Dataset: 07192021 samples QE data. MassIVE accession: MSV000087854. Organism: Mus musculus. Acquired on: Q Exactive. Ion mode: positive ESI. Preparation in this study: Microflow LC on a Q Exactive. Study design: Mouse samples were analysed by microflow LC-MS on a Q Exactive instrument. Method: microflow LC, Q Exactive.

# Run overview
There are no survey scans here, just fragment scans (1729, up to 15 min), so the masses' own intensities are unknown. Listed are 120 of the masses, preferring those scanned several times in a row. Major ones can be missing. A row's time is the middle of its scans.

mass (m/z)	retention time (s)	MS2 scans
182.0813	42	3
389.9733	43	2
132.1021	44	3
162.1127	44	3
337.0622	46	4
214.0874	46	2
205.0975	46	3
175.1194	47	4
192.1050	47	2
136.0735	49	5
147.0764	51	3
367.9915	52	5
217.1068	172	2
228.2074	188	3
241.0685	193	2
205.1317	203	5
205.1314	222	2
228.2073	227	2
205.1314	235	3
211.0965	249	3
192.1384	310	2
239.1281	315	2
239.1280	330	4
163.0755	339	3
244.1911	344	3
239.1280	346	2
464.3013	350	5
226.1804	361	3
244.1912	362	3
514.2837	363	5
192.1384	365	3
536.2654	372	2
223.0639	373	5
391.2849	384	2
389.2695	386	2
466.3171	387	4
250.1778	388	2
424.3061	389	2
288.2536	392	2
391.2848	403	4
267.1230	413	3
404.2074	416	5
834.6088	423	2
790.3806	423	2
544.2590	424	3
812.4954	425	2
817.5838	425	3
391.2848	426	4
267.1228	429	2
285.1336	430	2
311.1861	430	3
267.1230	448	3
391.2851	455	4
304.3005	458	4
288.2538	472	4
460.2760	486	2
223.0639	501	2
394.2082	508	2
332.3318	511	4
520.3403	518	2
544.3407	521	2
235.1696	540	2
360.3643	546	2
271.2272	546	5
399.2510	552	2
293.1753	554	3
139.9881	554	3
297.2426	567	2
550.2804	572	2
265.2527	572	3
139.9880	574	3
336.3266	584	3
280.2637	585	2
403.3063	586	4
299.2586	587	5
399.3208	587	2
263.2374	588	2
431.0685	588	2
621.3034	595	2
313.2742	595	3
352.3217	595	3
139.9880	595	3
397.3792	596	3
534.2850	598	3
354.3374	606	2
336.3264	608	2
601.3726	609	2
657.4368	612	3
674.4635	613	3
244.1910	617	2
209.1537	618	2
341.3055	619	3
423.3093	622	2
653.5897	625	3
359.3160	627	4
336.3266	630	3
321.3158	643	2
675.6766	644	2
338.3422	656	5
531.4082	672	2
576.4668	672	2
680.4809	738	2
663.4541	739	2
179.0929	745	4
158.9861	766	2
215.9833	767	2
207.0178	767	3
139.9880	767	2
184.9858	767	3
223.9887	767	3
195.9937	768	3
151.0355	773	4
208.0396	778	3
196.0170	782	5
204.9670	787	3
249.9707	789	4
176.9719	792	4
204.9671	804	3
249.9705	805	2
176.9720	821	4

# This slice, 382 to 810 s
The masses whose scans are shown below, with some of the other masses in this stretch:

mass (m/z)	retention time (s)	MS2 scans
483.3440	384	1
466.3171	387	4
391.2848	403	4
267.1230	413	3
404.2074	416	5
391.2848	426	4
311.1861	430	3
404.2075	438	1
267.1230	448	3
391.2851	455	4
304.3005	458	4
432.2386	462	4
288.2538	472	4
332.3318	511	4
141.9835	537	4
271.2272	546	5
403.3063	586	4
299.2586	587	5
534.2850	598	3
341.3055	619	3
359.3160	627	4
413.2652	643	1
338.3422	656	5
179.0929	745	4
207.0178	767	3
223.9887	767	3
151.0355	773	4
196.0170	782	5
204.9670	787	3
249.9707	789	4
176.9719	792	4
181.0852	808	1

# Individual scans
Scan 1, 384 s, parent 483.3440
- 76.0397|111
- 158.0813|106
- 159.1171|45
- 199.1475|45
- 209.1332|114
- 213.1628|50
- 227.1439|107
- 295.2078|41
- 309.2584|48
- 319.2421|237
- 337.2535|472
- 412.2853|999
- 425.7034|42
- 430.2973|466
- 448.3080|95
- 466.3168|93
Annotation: Likely glycocholic acid, CC(CCC(=O)NCC(=O)O)C1CCC2C3C(O)CC4CC(O)CCC4(C)C3CC(O)C12C (C26H43NO6, [M+NH4]+). Class: Steroids and steroid derivatives.
Annotated peaks: 466.3168 C26H44NO6+ loss of NH3; 412.2853 C26H38NO3+; 337.2535 C24H33O+; 319.2421 C24H31+; 309.2584 C23H33+; 227.1439 C16H19O+; 209.1332 C16H17+; 199.1475 C15H19+; 159.1171 C12H15+; 158.0813 C7H12NO3+ (piece *C(C)CCC(=O)NCC(=O)O); 76.0397 C2H6NO2+
Candidates for C26H43NO6 [M+NH4]+, with the chance of each: glycocholic acid, CC(CCC(=O)NCC(=O)O)C1CCC2C3C(O)CC4CC(O)CCC4(C)C3CC(O)C12C 0.70; glycohyocholic acid, CC(CCC(=O)NCC(=O)O)C1CCC2C3C(O)C(O)C4CC(O)CCC4(C)C3CCC12C 0.05; something else 0.25

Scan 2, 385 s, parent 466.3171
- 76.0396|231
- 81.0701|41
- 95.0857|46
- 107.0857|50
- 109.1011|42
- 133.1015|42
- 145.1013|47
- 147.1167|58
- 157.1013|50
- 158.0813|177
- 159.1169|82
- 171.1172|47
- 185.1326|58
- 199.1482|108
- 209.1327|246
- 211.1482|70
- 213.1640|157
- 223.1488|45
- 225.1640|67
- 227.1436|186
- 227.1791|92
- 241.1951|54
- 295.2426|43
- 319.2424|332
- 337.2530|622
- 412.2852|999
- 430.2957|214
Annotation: Appears at about the same time as scan 1, and the two masses fit one molecule, C26H43NO6, as [M+NH4]+ there and [M+H]+ here. [M+H]+, C26H43NO6, CC(CCC(=O)NCC(=O)O)C1CCC2C3C(O)CC4CC(O)CCC4(C)C3CC(O)C12C, glycocholic acid [level 2]. Compound class: Lipids and lipid-like molecules / Steroids and steroid derivatives.
Annotated peaks: 430.2957 C26H40NO4+ loss of 2 H2O; 412.2852 C26H38NO3+ loss of 3 H2O; 337.2530 C24H33O+; 319.2424 C24H31+; 241.1951 C18H25+; 227.1791 C17H23+; 227.1436 C16H19O+; 225.1640 C17H21+; 223.1488 C17H19+; 213.1640 C16H21+; 211.1482 C16H19+; 209.1327 C16H17+; 199.1482 C15H19+; 185.1326 C14H17+; 171.1172 C13H15+; 159.1169 C12H15+; 158.0813 C7H12NO3+ (piece *C(C)CCC(=O)NCC(=O)O); 157.1013 C12H13+; 147.1167 C11H15+; 145.1013 C11H13+; 133.1015 C10H13+; 109.1011 C8H13+; 107.0857 C8H11+; 95.0857 C7H11+; 81.0701 C6H9+; 76.0396 C2H6NO2+

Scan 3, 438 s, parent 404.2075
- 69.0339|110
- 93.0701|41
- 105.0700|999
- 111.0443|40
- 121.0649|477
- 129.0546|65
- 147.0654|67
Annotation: C22H30NO6+; most likely C22H26O6 as [M+NH4]+. No structure assigned.
Annotated peaks: 147.0654 C6H11O4+; 129.0546 C6H9O3+; 121.0649 C8H9O+; 111.0443 C6H7O2+; 105.0700 C8H9+; 93.0701 C7H9+; 69.0339 C4H5O+
Candidates for C22H26O6 [M+NH4]+, with the chance of each: Cc1ccc(C2OC3COC(c4ccc(C)cc4)OC3C(C(O)CO)O2)cc1 0.47; Cc1ccc(C2OCC(C(O)C(O)C3COC(c4ccc(C)cc4)O3)O2)cc1 0.09; Cc1ccccc1C1OC2COC(c3ccccc3C)OC2C(C(O)CO)O1 0.04; Cc1ccc(C2OCC(C3OC(c4ccc(C)cc4)OC3C(O)CO)O2)cc1 0.03; something else 0.37

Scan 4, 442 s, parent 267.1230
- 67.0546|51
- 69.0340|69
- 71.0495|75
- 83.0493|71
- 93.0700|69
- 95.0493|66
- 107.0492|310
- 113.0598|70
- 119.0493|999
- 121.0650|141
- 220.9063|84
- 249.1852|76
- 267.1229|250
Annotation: The ion is C14H19O5+.
Annotated peaks: 267.1229 precursor; 121.0650 C8H9O+ loss of C6H10O4; 119.0493 C8H7O+ loss of C6H12O4; 113.0598 C6H9O2+ loss of C8H10O3; 107.0492 C7H7O+ loss of C7H12O4; 95.0493 C6H7O+ loss of C8H12O4; 93.0700 C7H9+ loss of C7H10O5; 83.0493 C5H7O+ loss of C9H12O4; 71.0495 C4H7O+ loss of C10H12O4; 69.0340 C4H5O+ loss of C10H14O4; 67.0546 C5H7+

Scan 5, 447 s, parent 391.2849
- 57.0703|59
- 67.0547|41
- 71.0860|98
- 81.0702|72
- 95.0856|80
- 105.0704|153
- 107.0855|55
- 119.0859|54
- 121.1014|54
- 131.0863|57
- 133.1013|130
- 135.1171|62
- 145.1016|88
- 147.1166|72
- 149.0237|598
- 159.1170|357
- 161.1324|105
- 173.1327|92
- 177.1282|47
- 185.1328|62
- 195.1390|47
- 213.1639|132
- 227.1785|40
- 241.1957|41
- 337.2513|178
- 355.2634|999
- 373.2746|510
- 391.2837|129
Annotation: The ion is C24H39O4+. Class: Steroids and steroid derivatives.
Annotated peaks: 391.2837 precursor; 373.2746 C24H37O3+ loss of H2O; 355.2634 C24H35O2+ loss of 2 H2O; 241.1957 C18H25+ loss of C6H14O4; 213.1639 C16H21+ loss of C8H18O4; 195.1390 C12H19O2+ loss of C12H20O2; 185.1328 C14H17+; 177.1282 C12H17O+; 173.1327 C13H17+; 161.1324 C12H17+; 159.1170 C12H15+; 149.0237 C8H5O3+; 147.1166 C11H15+; 145.1016 C11H13+; 135.1171 C10H15+; 133.1013 C10H13+; 131.0863 C10H11+; 121.1014 C9H13+; 119.0859 C9H11+; 107.0855 C8H11+; 105.0704 C8H9+; 95.0856 C7H11+; 81.0702 C6H9+; 71.0860 C5H11+; 67.0547 C5H7+; 57.0703 C4H9+

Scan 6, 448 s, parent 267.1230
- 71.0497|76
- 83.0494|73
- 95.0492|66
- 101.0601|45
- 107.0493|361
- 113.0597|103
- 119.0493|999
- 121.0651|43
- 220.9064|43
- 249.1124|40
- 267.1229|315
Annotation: The ion is C14H19O5+.
Annotated peaks: 267.1229 precursor; 249.1124 C14H17O4+ loss of H2O; 121.0651 C8H9O+ loss of C6H10O4; 119.0493 C8H7O+ loss of C6H12O4; 113.0597 C6H9O2+ loss of C8H10O3; 107.0493 C7H7O+ loss of C7H12O4; 101.0601 C5H9O2+ loss of C9H10O3; 95.0492 C6H7O+ loss of C8H12O4; 83.0494 C5H7O+ loss of C9H12O4; 71.0497 C4H7O+ loss of C10H12O4

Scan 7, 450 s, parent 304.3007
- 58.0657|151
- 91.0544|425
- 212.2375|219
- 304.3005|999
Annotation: Benzododecinium, CCCCCCCCCCCC[N+](C)(C)Cc1ccccc1 or a close isomer (C21H38N, [M]+). Class: Benzene and substituted derivatives.
Annotated peaks: 304.3005 precursor; 212.2375 C14H30N+ loss of C7H8; 91.0544 C7H7+; 58.0657 C3H8N+

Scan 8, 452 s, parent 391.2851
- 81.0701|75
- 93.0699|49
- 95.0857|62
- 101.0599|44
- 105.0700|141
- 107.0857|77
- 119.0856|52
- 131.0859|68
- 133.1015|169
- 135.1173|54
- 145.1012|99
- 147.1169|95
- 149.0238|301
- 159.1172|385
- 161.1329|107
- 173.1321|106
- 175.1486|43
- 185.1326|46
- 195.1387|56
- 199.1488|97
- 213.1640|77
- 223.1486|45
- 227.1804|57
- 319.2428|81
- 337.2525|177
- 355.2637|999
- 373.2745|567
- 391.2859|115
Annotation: The ion is C24H39O4+. Class: Steroids and steroid derivatives.
Annotated peaks: 391.2859 precursor; 373.2745 C24H37O3+ loss of H2O; 355.2637 C24H35O2+ loss of 2 H2O; 337.2525 C24H33O+ loss of 3 H2O; 319.2428 C24H31+; 227.1804 C17H23+ loss of C7H16O4; 213.1640 C16H21+ loss of C8H18O4; 199.1488 C15H19+ loss of C9H20O4; 195.1387 C12H19O2+ loss of C12H20O2; 185.1326 C14H17+; 175.1486 C13H19+; 173.1321 C13H17+; 161.1329 C12H17+; 159.1172 C12H15+; 149.0238 C8H5O3+; 147.1169 C11H15+; 145.1012 C11H13+; 135.1173 C10H15+; 133.1015 C10H13+; 131.0859 C10H11+; 119.0856 C9H11+; 107.0857 C8H11+; 105.0700 C8H9+; 101.0599 C5H9O2+; 95.0857 C7H11+; 93.0699 C7H9+; 81.0701 C6H9+

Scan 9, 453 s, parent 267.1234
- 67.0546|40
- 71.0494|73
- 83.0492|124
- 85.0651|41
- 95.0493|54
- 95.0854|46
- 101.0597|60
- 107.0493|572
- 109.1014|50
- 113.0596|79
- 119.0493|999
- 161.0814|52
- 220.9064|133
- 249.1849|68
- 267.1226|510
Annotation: The ion is C14H19O5+.
Annotated peaks: 267.1226 precursor; 161.0814 C7H13O4+ loss of C7H6O; 119.0493 C8H7O+ loss of C6H12O4; 113.0596 C6H9O2+ loss of C8H10O3; 109.1014 C8H13+ loss of C6H6O5; 107.0493 C7H7O+ loss of C7H12O4; 101.0597 C5H9O2+ loss of C9H10O3; 95.0854 C7H11+ loss of C7H8O5; 95.0493 C6H7O+ loss of C8H12O4; 85.0651 C5H9O+ loss of C9H10O4; 83.0492 C5H7O+ loss of C9H12O4; 71.0494 C4H7O+ loss of C10H12O4; 67.0546 C5H7+

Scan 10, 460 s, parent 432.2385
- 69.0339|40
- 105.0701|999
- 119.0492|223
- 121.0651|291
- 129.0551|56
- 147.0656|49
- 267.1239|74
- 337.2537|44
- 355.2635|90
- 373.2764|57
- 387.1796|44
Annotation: Best ion formula, uncertain: C24H34NO6+.
Annotated peaks: 387.1796 C22H27O6+ loss of C2H7N; 267.1239 C14H19O5+ loss of C10H15NO; 147.0656 C6H11O4+; 129.0551 C6H9O3+; 121.0651 C8H9O+; 119.0492 C8H7O+; 105.0701 C8H9+; 69.0339 C4H5O+

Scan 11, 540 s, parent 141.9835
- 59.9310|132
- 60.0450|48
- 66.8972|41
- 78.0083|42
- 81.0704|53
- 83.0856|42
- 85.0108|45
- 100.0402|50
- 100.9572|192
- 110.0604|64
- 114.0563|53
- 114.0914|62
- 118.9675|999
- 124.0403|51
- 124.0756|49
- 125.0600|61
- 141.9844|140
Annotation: No confident formula. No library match.

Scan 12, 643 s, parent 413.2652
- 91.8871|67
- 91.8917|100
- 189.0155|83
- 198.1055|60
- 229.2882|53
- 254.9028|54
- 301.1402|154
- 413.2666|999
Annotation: The ion is C24H38NaO4+. A better scan would help confirm this.

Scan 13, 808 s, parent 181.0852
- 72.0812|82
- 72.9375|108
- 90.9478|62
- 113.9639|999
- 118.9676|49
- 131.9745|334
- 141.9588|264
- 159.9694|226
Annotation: Reads as inorganic or metal-containing ion.

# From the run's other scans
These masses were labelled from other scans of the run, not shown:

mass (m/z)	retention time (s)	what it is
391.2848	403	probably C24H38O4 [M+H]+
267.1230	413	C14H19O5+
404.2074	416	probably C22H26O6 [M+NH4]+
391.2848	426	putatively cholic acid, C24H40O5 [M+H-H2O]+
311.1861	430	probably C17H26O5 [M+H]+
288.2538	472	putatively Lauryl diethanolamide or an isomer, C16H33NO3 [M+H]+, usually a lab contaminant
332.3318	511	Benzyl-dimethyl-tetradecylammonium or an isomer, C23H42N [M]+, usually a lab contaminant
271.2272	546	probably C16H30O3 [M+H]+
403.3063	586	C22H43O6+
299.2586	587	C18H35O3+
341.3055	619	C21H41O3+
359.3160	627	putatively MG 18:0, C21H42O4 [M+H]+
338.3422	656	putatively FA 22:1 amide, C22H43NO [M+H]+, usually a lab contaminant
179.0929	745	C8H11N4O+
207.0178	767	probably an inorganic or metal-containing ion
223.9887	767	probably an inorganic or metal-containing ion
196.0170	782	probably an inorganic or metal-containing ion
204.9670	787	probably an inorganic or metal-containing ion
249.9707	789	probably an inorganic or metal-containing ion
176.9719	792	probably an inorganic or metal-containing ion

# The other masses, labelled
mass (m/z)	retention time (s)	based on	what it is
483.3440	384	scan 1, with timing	probably [M+NH4]+ of the molecule that gives 466.3171 (putatively glycocholic acid)
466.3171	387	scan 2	putatively glycocholic acid, C26H43NO6 [M+H]+
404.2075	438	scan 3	probably C22H26O6 [M+NH4]+
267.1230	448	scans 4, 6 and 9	C14H19O5+
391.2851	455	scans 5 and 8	C24H39O4+
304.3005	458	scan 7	Benzododecinium or an isomer, C21H38N [M]+, usually a lab contaminant
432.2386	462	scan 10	tentatively C24H34NO6+
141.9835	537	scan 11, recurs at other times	unassigned (perhaps background, or a peak's tail)
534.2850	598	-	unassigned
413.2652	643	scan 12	probably C24H38NaO4+
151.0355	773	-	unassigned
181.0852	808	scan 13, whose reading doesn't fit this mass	unassigned

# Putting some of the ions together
- At 387 s, 2 masses probably come from one molecule, putatively glycocholic acid (C26H43NO6): 466.3171 [M+H]+ and 483.3440 [M+NH4]+.